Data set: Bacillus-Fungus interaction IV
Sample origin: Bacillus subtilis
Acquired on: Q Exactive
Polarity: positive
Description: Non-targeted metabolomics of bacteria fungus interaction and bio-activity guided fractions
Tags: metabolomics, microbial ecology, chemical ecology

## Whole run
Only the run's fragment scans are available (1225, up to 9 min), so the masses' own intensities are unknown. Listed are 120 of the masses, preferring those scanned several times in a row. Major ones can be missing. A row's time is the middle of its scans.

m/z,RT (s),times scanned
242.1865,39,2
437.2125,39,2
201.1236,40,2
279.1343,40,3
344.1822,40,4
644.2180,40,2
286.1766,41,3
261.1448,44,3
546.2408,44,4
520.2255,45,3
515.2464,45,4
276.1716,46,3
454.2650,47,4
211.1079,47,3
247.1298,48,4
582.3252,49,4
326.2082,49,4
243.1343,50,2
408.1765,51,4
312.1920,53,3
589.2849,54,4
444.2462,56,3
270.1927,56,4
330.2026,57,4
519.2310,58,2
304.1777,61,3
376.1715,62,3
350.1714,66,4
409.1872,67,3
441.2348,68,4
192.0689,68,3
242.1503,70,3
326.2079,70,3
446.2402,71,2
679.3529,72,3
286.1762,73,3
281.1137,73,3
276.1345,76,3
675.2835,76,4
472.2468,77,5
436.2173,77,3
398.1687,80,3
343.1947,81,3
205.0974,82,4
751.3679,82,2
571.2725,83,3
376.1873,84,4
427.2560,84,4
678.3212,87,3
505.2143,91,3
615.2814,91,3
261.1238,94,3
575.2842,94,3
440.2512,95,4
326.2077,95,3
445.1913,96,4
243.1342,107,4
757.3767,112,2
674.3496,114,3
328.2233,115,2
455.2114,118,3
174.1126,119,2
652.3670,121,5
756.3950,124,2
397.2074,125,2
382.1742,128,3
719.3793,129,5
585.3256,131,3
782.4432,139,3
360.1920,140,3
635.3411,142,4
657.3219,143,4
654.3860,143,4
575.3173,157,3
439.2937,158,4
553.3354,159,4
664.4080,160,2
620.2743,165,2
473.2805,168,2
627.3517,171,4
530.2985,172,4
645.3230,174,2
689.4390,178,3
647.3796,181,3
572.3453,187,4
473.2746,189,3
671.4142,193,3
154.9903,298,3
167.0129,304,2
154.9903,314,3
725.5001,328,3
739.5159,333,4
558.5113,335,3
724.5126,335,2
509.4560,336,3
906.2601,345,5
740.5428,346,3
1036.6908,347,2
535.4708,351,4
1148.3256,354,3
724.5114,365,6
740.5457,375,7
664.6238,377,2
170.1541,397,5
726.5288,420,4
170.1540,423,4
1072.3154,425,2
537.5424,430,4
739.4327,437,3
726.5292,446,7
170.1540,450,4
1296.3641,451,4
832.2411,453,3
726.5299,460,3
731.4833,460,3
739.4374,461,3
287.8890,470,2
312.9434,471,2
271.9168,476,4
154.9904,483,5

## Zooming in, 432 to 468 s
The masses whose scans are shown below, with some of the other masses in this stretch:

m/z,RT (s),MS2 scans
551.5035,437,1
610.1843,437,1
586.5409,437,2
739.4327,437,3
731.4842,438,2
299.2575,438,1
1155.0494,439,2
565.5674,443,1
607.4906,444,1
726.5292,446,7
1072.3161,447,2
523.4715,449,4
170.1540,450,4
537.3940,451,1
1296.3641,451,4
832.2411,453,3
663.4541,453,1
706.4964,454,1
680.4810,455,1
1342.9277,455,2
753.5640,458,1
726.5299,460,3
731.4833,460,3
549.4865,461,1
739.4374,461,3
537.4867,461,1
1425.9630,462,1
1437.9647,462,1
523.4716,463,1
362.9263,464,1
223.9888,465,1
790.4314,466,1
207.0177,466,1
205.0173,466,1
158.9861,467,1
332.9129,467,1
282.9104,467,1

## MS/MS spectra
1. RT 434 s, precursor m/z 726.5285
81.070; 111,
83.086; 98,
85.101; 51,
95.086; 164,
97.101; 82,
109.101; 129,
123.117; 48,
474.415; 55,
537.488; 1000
[M+NH4]+ of PG 31:0, C37H73O10P (rule-based lipid annotation).
Annotated peaks:
- 81.070 = C6H9+
- 83.086 = C6H11+
- 85.101 = C6H13+
- 95.086 = C7H11+
- 97.101 = C7H13+
- 109.101 = C8H13+
- 123.117 = C9H15+
- 474.415 = C27H56NO5+
- 537.488 = C34H65O4+

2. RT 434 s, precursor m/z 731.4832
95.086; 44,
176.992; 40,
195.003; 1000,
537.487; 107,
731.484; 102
Ion C37H73NaO10P+, likely [M+Na]+ of C37H73O10P; structure open. Class: Glycerophospholipids.
Annotated peaks:
- 95.086 = C7H11+
- 176.992 = C3H7NaO5P+
- 195.003 = C3H9NaO6P+
- 731.484 = precursor

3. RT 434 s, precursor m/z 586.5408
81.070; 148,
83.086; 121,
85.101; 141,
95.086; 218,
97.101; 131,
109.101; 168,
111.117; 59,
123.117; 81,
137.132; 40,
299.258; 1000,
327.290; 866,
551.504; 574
Fragments are those of a diacylglycerol. Mass fits DG 15:0_17:0, C35H68O5, as [M+NH4]+.
Annotated peaks:
- 81.070 = C6H9+
- 83.086 = C6H11+
- 85.101 = C6H13+
- 95.086 = C7H11+
- 97.101 = C7H13+
- 109.101 = C8H13+
- 111.117 = C8H15+
- 123.117 = C9H15+
- 137.132 = C10H17+
- 299.258 = C18H35O3+
- 327.290 = C20H39O3+
- 551.504 = C35H67O4+ loss of H2O + NH3

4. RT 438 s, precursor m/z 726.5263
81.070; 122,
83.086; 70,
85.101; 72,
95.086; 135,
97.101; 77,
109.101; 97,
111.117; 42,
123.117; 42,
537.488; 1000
[M+NH4]+ of PG 31:0, C37H73O10P (rule-based lipid annotation).
Annotated peaks:
- 81.070 = C6H9+
- 83.086 = C6H11+
- 85.101 = C6H13+
- 95.086 = C7H11+
- 97.101 = C7H13+
- 109.101 = C8H13+
- 111.117 = C8H15+
- 123.117 = C9H15+
- 537.488 = C34H65O4+

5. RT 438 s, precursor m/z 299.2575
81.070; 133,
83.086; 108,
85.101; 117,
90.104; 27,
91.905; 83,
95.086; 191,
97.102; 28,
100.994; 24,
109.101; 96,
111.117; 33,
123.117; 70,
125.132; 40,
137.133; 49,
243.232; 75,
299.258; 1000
Composition C18H35O3+; not identified further. Possibly formed in the source.
Annotated peaks:
- 81.070 = C6H9+
- 83.086 = C6H11+
- 85.101 = C6H13+
- 95.086 = C7H11+
- 97.102 = C7H13+
- 109.101 = C8H13+ loss of C10H22O3
- 111.117 = C8H15+ loss of C10H20O3
- 123.117 = C9H15+ loss of C9H20O3
- 125.132 = C9H17+ loss of C9H18O3
- 137.133 = C10H17+ loss of C8H18O3
- 243.232 = C15H31O2+ loss of C3H4O
- 299.258 = precursor

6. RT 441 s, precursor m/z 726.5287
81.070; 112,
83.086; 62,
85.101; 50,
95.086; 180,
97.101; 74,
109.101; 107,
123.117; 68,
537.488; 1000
[M+NH4]+ of PG 31:0, C37H73O10P (rule-based lipid annotation).
Annotated peaks:
- 81.070 = C6H9+
- 83.086 = C6H11+
- 85.101 = C6H13+
- 95.086 = C7H11+
- 97.101 = C7H13+
- 109.101 = C8H13+
- 123.117 = C9H15+
- 537.488 = C34H65O4+

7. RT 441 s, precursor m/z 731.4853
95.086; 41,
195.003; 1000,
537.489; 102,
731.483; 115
Ion C37H73NaO10P+, likely [M+Na]+ of C37H73O10P; structure open. Class: Glycerophospholipids.
Annotated peaks:
- 95.086 = C7H11+
- 195.003 = C3H9NaO6P+
- 537.489 = C34H65O4+ loss of C3H8NaO6P
- 731.483 = precursor

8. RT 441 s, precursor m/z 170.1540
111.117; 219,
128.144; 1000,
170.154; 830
Ion C10H20NO+, likely [M+H]+ of C10H19NO; structure open.
Annotated peaks:
- 111.117 = C8H15+ loss of C2H5NO
- 128.144 = C8H18N+ loss of C2H2O
- 170.154 = precursor

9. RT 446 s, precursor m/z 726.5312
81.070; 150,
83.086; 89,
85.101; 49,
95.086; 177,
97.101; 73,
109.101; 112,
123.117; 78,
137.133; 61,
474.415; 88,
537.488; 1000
Fragments are those of a phosphatidylglycerol (or its isomer BMP). Mass fits PG 31:0, C37H73O10P, as [M+NH4]+.
Annotated peaks:
- 81.070 = C6H9+
- 83.086 = C6H11+
- 85.101 = C6H13+
- 95.086 = C7H11+
- 97.101 = C7H13+
- 109.101 = C8H13+
- 123.117 = C9H15+
- 137.133 = C10H17+
- 474.415 = C27H56NO5+
- 537.488 = C34H65O4+

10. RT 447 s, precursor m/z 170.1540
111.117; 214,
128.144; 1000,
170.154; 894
Ion C10H20NO+, likely [M+H]+ of C10H19NO; structure open.
Annotated peaks:
- 111.117 = C8H15+ loss of C2H5NO
- 128.144 = C8H18N+ loss of C2H2O
- 170.154 = precursor

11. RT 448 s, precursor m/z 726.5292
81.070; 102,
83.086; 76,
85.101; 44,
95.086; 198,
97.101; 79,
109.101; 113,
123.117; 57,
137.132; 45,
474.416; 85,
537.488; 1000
Lipid: PG 31:0 (C37H73O10P, [M+NH4]+). Only the total of carbons and double bonds is known.
Annotated peaks:
- 81.070 = C6H9+
- 83.086 = C6H11+
- 85.101 = C6H13+
- 95.086 = C7H11+
- 97.101 = C7H13+
- 109.101 = C8H13+
- 123.117 = C9H15+
- 137.132 = C10H17+
- 474.416 = C27H56NO5+
- 537.488 = C34H65O4+

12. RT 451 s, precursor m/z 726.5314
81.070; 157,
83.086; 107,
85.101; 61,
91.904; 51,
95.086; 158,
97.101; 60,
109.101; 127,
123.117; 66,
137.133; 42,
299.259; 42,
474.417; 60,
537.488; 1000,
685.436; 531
Fragments are those of a phosphatidylglycerol (or its isomer BMP). Mass fits PG 31:0, C37H73O10P, as [M+NH4]+.
Annotated peaks:
- 81.070 = C6H9+
- 83.086 = C6H11+
- 85.101 = C6H13+
- 95.086 = C7H11+
- 97.101 = C7H13+
- 109.101 = C8H13+
- 123.117 = C9H15+
- 137.133 = C10H17+
- 299.259 = C18H35O3+
- 474.417 = C27H56NO5+
- 537.488 = C34H65O4+

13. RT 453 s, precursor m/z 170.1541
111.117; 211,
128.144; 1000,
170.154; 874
Ion C10H20NO+, likely [M+H]+ of C10H19NO; structure open.
Annotated peaks:
- 111.117 = C8H15+ loss of C2H5NO
- 128.144 = C8H18N+ loss of C2H2O
- 170.154 = precursor

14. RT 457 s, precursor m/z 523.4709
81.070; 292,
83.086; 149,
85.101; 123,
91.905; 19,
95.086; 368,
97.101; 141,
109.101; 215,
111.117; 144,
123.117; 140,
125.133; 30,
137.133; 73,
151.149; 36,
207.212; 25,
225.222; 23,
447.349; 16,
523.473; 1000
Tentative composition C33H63O4+.
Annotated peaks:
- 81.070 = C6H9+
- 83.086 = C6H11+
- 85.101 = C6H13+
- 95.086 = C7H11+
- 97.101 = C7H13+
- 109.101 = C8H13+
- 111.117 = C8H15+
- 123.117 = C9H15+
- 125.133 = C9H17+
- 137.133 = C10H17+
- 151.149 = C11H19+
- 207.212 = C15H27+
- 225.222 = C15H29O+
- 523.473 = precursor

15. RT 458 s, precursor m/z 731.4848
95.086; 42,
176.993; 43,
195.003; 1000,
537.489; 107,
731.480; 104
Ion C37H73NaO10P+, likely [M+Na]+ of C37H73O10P; structure open. Class: Glycerophospholipids.
Annotated peaks:
- 95.086 = C7H11+
- 176.993 = C3H7NaO5P+
- 195.003 = C3H9NaO6P+
- 537.489 = C34H65O4+ loss of C3H8NaO6P
- 731.480 = precursor

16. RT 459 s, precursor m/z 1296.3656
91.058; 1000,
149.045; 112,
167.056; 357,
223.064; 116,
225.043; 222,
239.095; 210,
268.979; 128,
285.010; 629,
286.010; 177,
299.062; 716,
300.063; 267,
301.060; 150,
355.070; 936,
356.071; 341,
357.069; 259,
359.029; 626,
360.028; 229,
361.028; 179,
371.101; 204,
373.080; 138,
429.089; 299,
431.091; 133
Likely siloxane background ion.

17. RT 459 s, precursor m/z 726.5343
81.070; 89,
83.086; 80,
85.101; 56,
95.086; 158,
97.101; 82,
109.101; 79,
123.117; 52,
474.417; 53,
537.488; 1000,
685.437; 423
Comes out with scan 15, and the two masses fit one molecule, C37H73O10P, as [M+Na]+ there and [M+NH4]+ here. Without that clue: Fragments with one fitting formula: 123.117 C9H15+, 109.101 C8H13+, 97.101 C7H13+, 95.086 C7H11+, 85.101 C6H13+, 83.086 C6H11+, 81.070 C6H9+.

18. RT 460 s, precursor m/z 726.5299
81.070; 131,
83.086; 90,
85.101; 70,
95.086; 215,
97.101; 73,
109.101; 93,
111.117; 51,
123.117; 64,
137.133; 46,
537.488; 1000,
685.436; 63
Elutes with scan 15, and together they fit one molecule, C37H73O10P, as [M+Na]+ there and [M+NH4]+ here. Level 3: PG 31:0 | C37H73O10P | [M+NH4]+.
Annotated peaks:
- 81.070 = C6H9+
- 83.086 = C6H11+
- 85.101 = C6H13+
- 95.086 = C7H11+
- 97.101 = C7H13+
- 109.101 = C8H13+
- 111.117 = C8H15+
- 123.117 = C9H15+
- 137.133 = C10H17+
- 537.488 = C34H65O4+

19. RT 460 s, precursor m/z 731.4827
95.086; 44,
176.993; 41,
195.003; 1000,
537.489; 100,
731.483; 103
Appears at about the same time as scan 18, and together they fit one molecule, C37H73O10P, as [M+NH4]+ there and [M+Na]+ here. So this ion is probably C37H73NaO10P+.
Annotated peaks:
- 95.086 = C7H11+
- 176.993 = C3H7NaO5P+
- 195.003 = C3H9NaO6P+
- 537.489 = C34H65O4+ loss of C3H8NaO6P
- 731.483 = precursor

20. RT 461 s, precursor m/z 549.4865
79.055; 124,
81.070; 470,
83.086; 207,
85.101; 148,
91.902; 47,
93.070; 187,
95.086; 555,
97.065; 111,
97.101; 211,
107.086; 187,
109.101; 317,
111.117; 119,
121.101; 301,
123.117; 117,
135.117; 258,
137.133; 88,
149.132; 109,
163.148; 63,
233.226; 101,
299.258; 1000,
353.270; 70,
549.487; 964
Ion C35H65O4+, likely [M+H-H2O]+ of C35H66O5; structure open. Class: Glycerolipids.
Annotated peaks:
- 79.055 = C6H7+
- 81.070 = C6H9+
- 83.086 = C6H11+
- 85.101 = C6H13+
- 93.070 = C7H9+
- 95.086 = C7H11+
- 97.065 = C6H9O+
- 97.101 = C7H13+
- 107.086 = C8H11+
- 109.101 = C8H13+
- 111.117 = C8H15+
- 121.101 = C9H13+
- 123.117 = C9H15+
- 135.117 = C10H15+
- 137.133 = C10H17+
- 149.132 = C11H17+
- 163.148 = C12H19+
- 233.226 = C17H29+
- 299.258 = C18H35O3+
- 353.270 = C21H37O4+ loss of C14H28
- 549.487 = precursor

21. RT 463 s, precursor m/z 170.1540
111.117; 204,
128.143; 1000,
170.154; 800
Ion C10H20NO+, likely [M+H]+ of C10H19NO; structure open.
Annotated peaks:
- 111.117 = C8H15+ loss of C2H5NO
- 128.143 = C8H18N+ loss of C2H2O
- 170.154 = precursor

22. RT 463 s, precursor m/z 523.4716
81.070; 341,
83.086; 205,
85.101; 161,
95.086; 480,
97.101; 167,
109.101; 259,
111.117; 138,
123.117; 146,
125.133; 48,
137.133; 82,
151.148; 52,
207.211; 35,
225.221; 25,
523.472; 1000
Tentative composition C33H63O4+.
Annotated peaks:
- 81.070 = C6H9+
- 83.086 = C6H11+
- 85.101 = C6H13+
- 95.086 = C7H11+
- 97.101 = C7H13+
- 109.101 = C8H13+
- 111.117 = C8H15+
- 123.117 = C9H15+
- 125.133 = C9H17+
- 137.133 = C10H17+
- 151.148 = C11H19+
- 207.211 = C15H27+
- 225.221 = C15H29O+
- 523.472 = precursor

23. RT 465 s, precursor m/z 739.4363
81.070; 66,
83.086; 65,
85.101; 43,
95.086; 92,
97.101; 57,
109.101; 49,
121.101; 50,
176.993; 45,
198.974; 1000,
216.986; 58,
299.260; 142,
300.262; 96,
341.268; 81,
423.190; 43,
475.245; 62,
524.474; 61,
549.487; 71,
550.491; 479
Fragments with one fitting formula: 121.101 C9H13+, 97.101 C7H13+, 95.086 C7H11+, 83.086 C6H11+, 81.070 C6H9+.

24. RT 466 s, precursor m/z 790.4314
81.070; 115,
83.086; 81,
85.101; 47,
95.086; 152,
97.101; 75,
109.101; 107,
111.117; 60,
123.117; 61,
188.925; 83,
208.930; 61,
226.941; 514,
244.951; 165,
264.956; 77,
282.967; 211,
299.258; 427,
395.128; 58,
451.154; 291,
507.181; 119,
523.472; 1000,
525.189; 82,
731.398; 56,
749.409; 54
Fragments with one fitting formula: 123.117 C9H15+, 111.117 C8H15+, 109.101 C8H13+, 97.101 C7H13+, 95.086 C7H11+, 83.086 C6H11+, 81.070 C6H9+.

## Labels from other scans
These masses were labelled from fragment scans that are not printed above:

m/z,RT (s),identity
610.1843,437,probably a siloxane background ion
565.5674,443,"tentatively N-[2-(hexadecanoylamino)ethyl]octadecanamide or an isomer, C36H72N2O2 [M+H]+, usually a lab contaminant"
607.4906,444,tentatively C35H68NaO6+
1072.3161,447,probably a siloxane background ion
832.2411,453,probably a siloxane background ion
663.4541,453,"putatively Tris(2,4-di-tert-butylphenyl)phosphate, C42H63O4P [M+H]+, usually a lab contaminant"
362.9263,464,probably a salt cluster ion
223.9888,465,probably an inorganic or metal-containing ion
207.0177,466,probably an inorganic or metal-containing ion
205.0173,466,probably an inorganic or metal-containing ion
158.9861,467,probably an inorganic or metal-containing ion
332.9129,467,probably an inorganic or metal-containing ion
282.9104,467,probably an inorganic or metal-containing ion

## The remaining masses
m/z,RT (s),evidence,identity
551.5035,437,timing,probably [M+H-H2O]+ of the molecule that gives 586.5409 (DG 15:0_17:0)
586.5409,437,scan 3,"DG 15:0_17:0, C35H68O5 [M+NH4]+"
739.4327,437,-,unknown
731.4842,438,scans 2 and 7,probably C37H73O10P [M+Na]+
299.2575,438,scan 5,C18H35O3+
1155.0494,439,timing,probably [2M+NH4]+ of the molecule that gives 586.5409 (DG 15:0_17:0)
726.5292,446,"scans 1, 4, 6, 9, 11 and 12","PG 31:0 or its isomer BMP, C37H73O10P [M+NH4]+"
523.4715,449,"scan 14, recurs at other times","tentatively C33H63O4+ (perhaps background, or a peak's tail)"
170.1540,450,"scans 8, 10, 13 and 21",probably C10H19NO [M+H]+
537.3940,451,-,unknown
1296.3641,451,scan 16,probably a siloxane background ion
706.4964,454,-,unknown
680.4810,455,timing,"probably [M+NH4]+ of the molecule that gives 663.4541 (putatively Tris(2,4-di-tert-butylphenyl)phosphate), usually a lab contaminant"
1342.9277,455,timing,"probably [2M+NH4]+ of the molecule that gives 663.4541 (putatively Tris(2,4-di-tert-butylphenyl)phosphate), usually a lab contaminant"
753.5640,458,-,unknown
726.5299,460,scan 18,"PG 31:0 or its isomer BMP, C37H73O10P [M+NH4]+"
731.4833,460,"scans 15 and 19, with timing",probably [M+Na]+ of the molecule that gives 726.5299 (PG 31:0 or its isomer BMP)
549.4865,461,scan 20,probably C35H66O5 [M+H-H2O]+
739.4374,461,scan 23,unknown
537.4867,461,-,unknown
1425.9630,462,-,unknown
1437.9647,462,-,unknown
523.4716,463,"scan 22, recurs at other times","tentatively C33H63O4+ (perhaps background, or a peak's tail)"
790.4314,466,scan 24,unknown

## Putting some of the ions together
- At 437 s, 3 masses probably come from one molecule, DG 15:0_17:0 (C35H68O5): 586.5409 [M+NH4]+, 551.5035 [M+H-H2O]+ and 1155.0494 [2M+NH4]+.
- At 453 s, 3 masses probably come from one molecule, putatively Tris(2,4-di-tert-butylphenyl)phosphate (C42H63O4P), usually a lab contaminant: 663.4541 [M+H]+, 680.4810 [M+NH4]+ and 1342.9277 [2M+NH4]+.
- At 460 s, 2 masses probably come from one molecule, PG 31:0 or its isomer BMP (C37H73O10P): 726.5299 [M+NH4]+ and 731.4833 [M+Na]+.